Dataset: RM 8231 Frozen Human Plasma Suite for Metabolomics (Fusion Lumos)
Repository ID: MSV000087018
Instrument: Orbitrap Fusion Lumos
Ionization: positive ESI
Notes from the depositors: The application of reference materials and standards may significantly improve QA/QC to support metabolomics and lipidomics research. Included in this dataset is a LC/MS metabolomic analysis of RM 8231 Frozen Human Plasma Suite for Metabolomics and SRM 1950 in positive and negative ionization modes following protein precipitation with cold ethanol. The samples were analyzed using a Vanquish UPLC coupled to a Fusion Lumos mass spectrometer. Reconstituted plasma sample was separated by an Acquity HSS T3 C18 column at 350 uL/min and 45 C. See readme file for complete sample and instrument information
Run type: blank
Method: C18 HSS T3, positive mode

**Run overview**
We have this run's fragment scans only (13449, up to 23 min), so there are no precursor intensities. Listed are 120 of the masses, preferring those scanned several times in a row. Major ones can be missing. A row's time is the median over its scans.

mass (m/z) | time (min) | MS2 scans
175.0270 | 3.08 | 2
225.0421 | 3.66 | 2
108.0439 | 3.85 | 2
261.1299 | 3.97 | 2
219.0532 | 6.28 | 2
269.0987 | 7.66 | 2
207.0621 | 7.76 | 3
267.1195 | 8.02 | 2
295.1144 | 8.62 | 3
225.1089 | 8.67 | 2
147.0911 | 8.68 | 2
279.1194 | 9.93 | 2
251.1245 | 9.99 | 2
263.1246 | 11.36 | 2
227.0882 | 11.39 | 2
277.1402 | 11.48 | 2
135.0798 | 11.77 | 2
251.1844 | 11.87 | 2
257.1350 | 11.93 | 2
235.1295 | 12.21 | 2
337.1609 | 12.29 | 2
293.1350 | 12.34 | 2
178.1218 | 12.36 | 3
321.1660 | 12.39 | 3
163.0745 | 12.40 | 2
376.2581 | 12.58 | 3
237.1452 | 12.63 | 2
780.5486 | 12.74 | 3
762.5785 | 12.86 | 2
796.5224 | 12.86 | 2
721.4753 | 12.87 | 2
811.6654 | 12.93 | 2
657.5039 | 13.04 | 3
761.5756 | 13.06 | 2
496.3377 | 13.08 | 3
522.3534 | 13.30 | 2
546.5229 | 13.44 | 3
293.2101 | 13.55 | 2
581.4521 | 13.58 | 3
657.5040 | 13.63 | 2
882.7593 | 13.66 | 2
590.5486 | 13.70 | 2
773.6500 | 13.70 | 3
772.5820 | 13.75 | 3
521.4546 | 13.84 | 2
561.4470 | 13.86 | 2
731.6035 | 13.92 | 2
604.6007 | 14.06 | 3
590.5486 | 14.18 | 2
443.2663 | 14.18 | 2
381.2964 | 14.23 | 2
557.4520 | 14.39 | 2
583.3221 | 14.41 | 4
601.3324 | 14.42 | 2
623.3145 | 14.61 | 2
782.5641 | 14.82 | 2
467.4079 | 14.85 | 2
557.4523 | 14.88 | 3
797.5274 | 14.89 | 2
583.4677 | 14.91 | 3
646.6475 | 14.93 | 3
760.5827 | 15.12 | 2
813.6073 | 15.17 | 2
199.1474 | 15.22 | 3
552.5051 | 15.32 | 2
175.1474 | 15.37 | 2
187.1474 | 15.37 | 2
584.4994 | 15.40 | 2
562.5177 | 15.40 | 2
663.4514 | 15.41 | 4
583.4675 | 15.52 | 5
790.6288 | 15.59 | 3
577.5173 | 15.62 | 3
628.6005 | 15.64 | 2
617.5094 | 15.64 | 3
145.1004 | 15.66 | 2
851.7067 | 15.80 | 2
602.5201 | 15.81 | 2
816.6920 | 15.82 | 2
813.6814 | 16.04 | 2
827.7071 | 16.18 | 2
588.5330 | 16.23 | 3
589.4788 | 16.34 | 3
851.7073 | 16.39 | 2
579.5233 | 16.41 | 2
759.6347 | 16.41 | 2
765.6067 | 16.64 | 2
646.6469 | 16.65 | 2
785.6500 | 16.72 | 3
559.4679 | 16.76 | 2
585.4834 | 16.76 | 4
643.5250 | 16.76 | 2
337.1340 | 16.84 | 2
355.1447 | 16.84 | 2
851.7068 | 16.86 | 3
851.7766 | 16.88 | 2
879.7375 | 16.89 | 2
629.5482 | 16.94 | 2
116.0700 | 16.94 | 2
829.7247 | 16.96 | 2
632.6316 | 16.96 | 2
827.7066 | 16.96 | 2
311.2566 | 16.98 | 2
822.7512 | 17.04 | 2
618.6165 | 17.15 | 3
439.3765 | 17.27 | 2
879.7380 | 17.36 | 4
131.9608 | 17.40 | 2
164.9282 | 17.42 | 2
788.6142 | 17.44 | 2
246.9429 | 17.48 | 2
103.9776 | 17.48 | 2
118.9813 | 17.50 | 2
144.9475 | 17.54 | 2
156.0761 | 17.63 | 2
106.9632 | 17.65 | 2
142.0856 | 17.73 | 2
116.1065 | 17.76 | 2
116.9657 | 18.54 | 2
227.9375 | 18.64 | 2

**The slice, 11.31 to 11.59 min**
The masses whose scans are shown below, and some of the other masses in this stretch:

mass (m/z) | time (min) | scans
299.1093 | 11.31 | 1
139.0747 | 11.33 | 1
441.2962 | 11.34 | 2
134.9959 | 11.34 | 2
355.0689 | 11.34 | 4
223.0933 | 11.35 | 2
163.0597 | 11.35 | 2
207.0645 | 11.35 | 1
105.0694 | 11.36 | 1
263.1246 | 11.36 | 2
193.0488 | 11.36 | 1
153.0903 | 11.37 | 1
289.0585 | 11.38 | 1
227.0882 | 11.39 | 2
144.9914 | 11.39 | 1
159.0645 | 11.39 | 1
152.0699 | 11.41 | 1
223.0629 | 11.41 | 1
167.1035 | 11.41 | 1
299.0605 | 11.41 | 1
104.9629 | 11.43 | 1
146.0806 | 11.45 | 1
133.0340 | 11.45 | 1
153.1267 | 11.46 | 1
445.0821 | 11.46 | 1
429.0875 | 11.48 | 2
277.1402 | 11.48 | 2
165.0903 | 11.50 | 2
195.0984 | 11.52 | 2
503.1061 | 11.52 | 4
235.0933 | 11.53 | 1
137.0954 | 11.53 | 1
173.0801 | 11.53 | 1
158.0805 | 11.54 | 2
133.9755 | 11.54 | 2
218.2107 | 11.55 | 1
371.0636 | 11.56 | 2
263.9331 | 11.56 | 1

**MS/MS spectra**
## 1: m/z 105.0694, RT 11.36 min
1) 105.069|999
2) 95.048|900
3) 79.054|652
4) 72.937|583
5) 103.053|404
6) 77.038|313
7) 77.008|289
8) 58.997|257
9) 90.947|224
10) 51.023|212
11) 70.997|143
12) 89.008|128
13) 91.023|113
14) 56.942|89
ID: Best ion formula, uncertain: C8H9+.

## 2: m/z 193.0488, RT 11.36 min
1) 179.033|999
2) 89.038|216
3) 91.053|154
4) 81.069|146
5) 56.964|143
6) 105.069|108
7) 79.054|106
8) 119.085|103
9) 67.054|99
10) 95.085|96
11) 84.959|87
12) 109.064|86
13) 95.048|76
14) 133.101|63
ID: Composition C10H9O4+; not identified further.
Assigned peaks:
  79.054 = C6H7+
  89.038 = C7H5+
  91.053 = C7H7+
  95.048 = C6H7O+ (C4H2O3 lost)
  105.069 = C8H9+ (C2O4 lost)
  109.064 = C7H9O+ (C3O3 lost)
  179.033 = C9H7O4+ (CH2 lost)

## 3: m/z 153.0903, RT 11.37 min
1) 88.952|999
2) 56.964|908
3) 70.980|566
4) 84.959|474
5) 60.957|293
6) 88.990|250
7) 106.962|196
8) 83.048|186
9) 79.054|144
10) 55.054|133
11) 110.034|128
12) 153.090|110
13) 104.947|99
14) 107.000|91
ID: Likely formula C9H12O2 ([M+H]+, ion C9H13O2+). Much of the strong signal is not assigned to this ion.

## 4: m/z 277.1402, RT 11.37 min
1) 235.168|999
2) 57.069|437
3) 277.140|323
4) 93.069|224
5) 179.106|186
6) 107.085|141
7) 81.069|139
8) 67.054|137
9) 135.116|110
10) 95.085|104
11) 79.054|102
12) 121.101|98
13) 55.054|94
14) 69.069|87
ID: Likely formula C14H22O4 ([M+Na]+, ion C14H22NaO4+).
Assigned peaks:
  55.054 = C4H7+
  57.069 = C4H9+
  67.054 = C5H7+
  69.069 = C5H9+
  79.054 = C6H7+
  81.069 = C6H9+
  93.069 = C7H9+
  95.085 = C7H11+
  107.085 = C8H11+
  121.101 = C9H13+
  135.116 = C10H15+
  179.106 = C11H15O2+ (C3H7NaO2 lost)
  277.140 = precursor

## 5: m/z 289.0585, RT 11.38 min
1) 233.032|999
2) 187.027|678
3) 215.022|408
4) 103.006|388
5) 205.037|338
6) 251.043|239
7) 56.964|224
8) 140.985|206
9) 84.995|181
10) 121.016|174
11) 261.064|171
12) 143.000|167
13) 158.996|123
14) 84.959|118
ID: Likely calcium adduct ion: CaC11H16NO4Na+.

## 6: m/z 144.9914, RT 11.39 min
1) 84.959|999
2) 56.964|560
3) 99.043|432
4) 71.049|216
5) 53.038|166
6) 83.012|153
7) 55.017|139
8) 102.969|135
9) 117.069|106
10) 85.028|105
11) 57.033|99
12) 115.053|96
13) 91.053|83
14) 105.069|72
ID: Small ions: 83.012 C4H3O2+.

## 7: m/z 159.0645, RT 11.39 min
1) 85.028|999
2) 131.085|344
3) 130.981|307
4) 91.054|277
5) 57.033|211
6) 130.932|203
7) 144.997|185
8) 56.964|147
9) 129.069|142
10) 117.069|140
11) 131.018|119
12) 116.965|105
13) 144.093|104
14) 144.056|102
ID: Likely formula C7H10O4 ([M+H]+, ion C7H11O4+).

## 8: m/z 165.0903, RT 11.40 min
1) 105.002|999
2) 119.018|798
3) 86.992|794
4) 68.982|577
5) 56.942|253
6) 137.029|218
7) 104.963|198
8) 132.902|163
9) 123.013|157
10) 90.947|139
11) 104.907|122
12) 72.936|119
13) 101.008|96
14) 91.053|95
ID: Best ion formula, uncertain: C10H13O2+. The call may need more than this one scan. Much of the strong signal is not assigned to this ion.

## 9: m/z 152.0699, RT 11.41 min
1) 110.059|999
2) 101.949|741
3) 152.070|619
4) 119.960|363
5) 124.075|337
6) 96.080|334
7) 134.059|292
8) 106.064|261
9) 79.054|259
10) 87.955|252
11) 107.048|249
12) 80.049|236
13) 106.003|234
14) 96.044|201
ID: Precursor loses H2O to 134.059, CO to 124.075, C2H2O to 110.059, CH2O2 to 106.064. Small ions: 124.075 C7H10NO+, 110.059 C6H8NO+, 107.048 C7H7O+, 106.064 C7H8N+, 96.080 C6H10N+, 96.044 C5H6NO+, 80.049 C5H6N+, 79.054 C6H7+.

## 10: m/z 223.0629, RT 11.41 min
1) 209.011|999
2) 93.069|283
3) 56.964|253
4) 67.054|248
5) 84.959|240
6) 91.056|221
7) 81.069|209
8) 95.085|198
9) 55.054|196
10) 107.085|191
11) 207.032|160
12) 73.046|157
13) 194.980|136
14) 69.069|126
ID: Likely calcium adduct ion: CaC10H15O3+. This scan alone may not settle the call.

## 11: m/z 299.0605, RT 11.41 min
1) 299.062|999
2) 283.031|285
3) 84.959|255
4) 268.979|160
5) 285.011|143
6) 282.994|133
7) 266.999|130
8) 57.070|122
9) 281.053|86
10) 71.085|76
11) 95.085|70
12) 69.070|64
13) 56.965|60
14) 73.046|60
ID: Small ions: 95.085 C7H11+, 71.085 C5H11+, 69.070 C5H9+, 57.070 C4H9+.

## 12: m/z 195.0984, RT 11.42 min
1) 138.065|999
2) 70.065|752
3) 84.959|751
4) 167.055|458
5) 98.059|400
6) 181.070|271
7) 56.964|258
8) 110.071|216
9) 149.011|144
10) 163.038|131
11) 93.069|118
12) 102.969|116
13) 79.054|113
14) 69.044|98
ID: Small ions: 138.065 C6H8N3O+, 110.071 C5H8N3+, 70.065 C4H8N+.

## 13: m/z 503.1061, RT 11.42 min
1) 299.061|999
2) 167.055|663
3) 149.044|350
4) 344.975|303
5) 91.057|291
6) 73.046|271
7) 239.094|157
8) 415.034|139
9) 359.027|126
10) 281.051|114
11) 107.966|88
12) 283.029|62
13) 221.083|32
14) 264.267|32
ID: Small ions: 167.055 C6H7N4O2+, 149.044 C6H5N4O+.

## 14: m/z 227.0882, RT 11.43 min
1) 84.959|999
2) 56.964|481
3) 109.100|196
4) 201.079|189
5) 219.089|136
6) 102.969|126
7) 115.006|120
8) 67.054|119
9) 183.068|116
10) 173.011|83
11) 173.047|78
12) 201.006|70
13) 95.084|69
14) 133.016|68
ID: Small ions: 95.084 C7H11+, 67.054 C5H7+.

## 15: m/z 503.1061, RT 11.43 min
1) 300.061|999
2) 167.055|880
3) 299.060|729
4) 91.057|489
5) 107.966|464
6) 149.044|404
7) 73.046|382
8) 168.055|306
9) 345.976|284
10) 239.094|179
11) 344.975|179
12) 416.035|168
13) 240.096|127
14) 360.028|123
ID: Reads as siloxane background ion.

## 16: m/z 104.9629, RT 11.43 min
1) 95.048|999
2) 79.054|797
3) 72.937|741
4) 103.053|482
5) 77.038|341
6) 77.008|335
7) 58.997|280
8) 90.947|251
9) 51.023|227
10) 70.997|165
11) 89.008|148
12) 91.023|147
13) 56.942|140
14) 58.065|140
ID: Precursor loses CH4O to 72.937.

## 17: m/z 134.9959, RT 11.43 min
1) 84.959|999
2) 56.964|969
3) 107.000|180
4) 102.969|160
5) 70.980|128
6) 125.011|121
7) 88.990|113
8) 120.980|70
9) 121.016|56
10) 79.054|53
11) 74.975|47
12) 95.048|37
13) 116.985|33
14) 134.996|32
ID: Likely calcium adduct ion: CaC2H7O4+.

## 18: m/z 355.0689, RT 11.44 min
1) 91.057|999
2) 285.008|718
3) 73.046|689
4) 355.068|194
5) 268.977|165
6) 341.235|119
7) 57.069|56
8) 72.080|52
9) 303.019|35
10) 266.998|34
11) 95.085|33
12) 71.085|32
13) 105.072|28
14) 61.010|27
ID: Reads as siloxane background ion.

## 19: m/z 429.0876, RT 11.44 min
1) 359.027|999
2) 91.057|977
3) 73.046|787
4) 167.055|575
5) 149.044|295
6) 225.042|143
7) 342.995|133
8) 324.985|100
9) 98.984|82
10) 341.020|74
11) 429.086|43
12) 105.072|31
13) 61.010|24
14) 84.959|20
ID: Reads as siloxane background ion.

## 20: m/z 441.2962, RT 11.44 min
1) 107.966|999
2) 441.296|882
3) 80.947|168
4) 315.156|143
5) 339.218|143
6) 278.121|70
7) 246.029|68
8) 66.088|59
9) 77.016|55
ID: Best ion formula, uncertain: C26H42NaO4+. Much of the strong signal is not assigned to this ion.

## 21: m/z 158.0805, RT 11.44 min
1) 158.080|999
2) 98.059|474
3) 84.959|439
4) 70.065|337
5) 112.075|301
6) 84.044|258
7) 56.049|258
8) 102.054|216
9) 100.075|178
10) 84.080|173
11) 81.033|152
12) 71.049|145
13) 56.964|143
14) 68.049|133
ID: Likely formula C7H11NO3 ([M+H]+, ion C7H12NO3+).
Assigned peaks:
  56.049 = C3H6N+
  68.049 = C4H6N+ (C3H6O3 lost)
  70.065 = C4H8N+ (C3H4O3 lost)
  71.049 = C4H7O+ (C3H5NO2 lost)
  81.033 = C5H5O+ (C2H7NO2 lost)
  84.044 = C4H6NO+ (C3H6O2 lost)
  84.080 = C5H10N+ (C2H2O3 lost)
  98.059 = C5H8NO+ (C2H4O2 lost)
  100.075 = C5H10NO+ (C2H2O2 lost)
  102.054 = C4H8NO2+ (C3H4O lost)
  112.075 = C6H10NO+ (CH2O2 lost)
  158.080 = precursor

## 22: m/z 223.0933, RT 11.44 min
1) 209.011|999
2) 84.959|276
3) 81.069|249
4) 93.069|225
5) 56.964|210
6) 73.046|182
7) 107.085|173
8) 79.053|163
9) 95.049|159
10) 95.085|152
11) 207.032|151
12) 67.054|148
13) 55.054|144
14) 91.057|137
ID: Likely formula C10H16O4 ([M+Na]+, ion C10H16NaO4+). Much of the strong signal is not assigned to this ion.

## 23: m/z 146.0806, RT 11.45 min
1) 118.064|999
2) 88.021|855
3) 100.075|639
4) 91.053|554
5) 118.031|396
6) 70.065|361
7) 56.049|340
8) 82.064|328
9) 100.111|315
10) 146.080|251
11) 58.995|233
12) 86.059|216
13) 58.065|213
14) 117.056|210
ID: Best ion formula, uncertain: C6H12NO3+. Much of the strong signal is not assigned to this ion.

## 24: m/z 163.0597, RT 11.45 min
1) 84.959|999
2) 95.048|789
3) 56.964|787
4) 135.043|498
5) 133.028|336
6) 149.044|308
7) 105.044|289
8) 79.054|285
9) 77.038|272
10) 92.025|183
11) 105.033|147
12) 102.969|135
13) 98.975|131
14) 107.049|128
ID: Best ion formula, uncertain: C6H11O5+. Much of the strong signal is not assigned to this ion.

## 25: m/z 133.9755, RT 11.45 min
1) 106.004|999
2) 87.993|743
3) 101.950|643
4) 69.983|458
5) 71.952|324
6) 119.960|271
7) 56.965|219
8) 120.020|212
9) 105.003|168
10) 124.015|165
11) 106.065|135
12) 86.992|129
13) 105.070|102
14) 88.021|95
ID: Precursor loses CH4O to 101.950.

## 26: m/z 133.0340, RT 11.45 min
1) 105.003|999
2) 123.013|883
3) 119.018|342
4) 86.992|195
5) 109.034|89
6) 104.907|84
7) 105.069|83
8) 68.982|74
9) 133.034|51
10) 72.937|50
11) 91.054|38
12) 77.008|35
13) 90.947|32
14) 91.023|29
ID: Likely magnesium adduct ion: MgC3H9O4+.

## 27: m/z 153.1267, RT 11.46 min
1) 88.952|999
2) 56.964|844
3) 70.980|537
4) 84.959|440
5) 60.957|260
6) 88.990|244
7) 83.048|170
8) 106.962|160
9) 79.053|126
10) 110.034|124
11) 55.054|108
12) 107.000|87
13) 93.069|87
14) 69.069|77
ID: Likely formula C10H16O ([M+H]+, ion C10H17O+). Much of the strong signal is not assigned to this ion.

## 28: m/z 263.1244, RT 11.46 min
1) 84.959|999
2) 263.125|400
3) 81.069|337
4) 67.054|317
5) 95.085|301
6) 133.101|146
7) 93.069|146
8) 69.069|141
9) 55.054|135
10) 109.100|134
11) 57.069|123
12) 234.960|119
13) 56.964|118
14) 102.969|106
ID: Small ions: 133.101 C10H13+, 109.100 C8H13+, 95.085 C7H11+, 93.069 C7H9+, 81.069 C6H9+, 69.069 C5H9+, 67.054 C5H7+, 57.069 C4H9+, 55.054 C4H7+.

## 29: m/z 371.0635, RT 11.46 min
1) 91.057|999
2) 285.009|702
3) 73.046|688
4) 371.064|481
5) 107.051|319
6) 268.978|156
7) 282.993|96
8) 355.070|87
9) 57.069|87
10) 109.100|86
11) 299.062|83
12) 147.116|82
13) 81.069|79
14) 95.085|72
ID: Reads as siloxane background ion.

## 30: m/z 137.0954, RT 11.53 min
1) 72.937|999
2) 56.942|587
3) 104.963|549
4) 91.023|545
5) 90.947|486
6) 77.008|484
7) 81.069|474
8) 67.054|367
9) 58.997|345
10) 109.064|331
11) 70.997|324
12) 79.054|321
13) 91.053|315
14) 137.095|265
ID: Best ion formula, uncertain: C9H13O+. The call may need more than this one scan. Much of the strong signal is not assigned to this ion.

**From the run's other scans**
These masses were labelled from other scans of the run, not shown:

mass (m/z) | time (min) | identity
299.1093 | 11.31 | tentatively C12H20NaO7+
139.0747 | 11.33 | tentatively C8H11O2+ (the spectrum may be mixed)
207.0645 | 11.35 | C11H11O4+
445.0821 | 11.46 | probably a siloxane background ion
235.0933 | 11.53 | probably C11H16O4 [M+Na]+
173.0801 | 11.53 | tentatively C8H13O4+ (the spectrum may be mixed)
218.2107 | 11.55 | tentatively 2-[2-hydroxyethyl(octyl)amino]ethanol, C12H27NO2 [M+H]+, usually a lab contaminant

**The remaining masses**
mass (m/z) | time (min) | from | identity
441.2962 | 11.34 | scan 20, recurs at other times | tentatively C26H42NaO4+ (the spectrum may be mixed) (perhaps background, or a peak's tail)
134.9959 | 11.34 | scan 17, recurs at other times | probably a calcium adduct ion (perhaps background, or a peak's tail)
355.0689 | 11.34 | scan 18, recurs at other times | probably a siloxane background ion (perhaps background, or a peak's tail)
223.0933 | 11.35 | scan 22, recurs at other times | probably C10H16O4 [M+Na]+ (the spectrum may be mixed) (perhaps background, or a peak's tail)
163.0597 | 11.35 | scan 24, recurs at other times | tentatively C6H11O5+ (the spectrum may be mixed) (perhaps background, or a peak's tail)
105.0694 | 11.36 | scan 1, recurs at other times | tentatively C8H9+ (perhaps background, or a peak's tail)
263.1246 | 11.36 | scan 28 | unknown
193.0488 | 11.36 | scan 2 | C10H9O4+
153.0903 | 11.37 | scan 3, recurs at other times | probably C9H12O2 [M+H]+ (the spectrum may be mixed) (perhaps background, or a peak's tail)
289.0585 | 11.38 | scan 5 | probably a calcium adduct ion
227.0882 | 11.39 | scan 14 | unknown
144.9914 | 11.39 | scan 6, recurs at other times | unknown (perhaps background, or a peak's tail)
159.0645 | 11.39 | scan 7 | probably C7H10O4 [M+H]+
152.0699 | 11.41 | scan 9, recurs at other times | unknown (perhaps background, or a peak's tail)
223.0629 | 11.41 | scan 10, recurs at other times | probably a calcium adduct ion (perhaps background, or a peak's tail)
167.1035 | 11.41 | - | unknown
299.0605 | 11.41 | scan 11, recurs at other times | unknown (perhaps background, or a peak's tail)
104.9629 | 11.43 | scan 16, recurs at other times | unknown (perhaps background, or a peak's tail)
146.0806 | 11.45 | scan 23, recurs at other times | tentatively C6H12NO3+ (the spectrum may be mixed) (perhaps background, or a peak's tail)
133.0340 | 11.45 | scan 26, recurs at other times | probably a magnesium adduct ion (perhaps background, or a peak's tail)
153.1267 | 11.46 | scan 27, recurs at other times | probably C10H16O [M+H]+ (the spectrum may be mixed) (perhaps background, or a peak's tail)
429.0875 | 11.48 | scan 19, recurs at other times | probably a siloxane background ion (perhaps background, or a peak's tail)
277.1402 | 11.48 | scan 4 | probably C14H22O4 [M+Na]+
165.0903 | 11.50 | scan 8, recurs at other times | tentatively C10H13O2+ (the spectrum may be mixed) (perhaps background, or a peak's tail)
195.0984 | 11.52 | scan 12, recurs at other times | unknown (perhaps background, or a peak's tail)
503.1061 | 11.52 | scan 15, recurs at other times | probably a siloxane background ion (perhaps background, or a peak's tail)
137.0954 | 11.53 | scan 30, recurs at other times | tentatively C9H13O+ (the spectrum may be mixed) (perhaps background, or a peak's tail)
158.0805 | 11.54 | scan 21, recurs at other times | probably C7H11NO3 [M+H]+ (perhaps background, or a peak's tail)
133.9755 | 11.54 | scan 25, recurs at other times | unknown (perhaps background, or a peak's tail)
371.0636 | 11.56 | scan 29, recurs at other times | probably a siloxane background ion (perhaps background, or a peak's tail)
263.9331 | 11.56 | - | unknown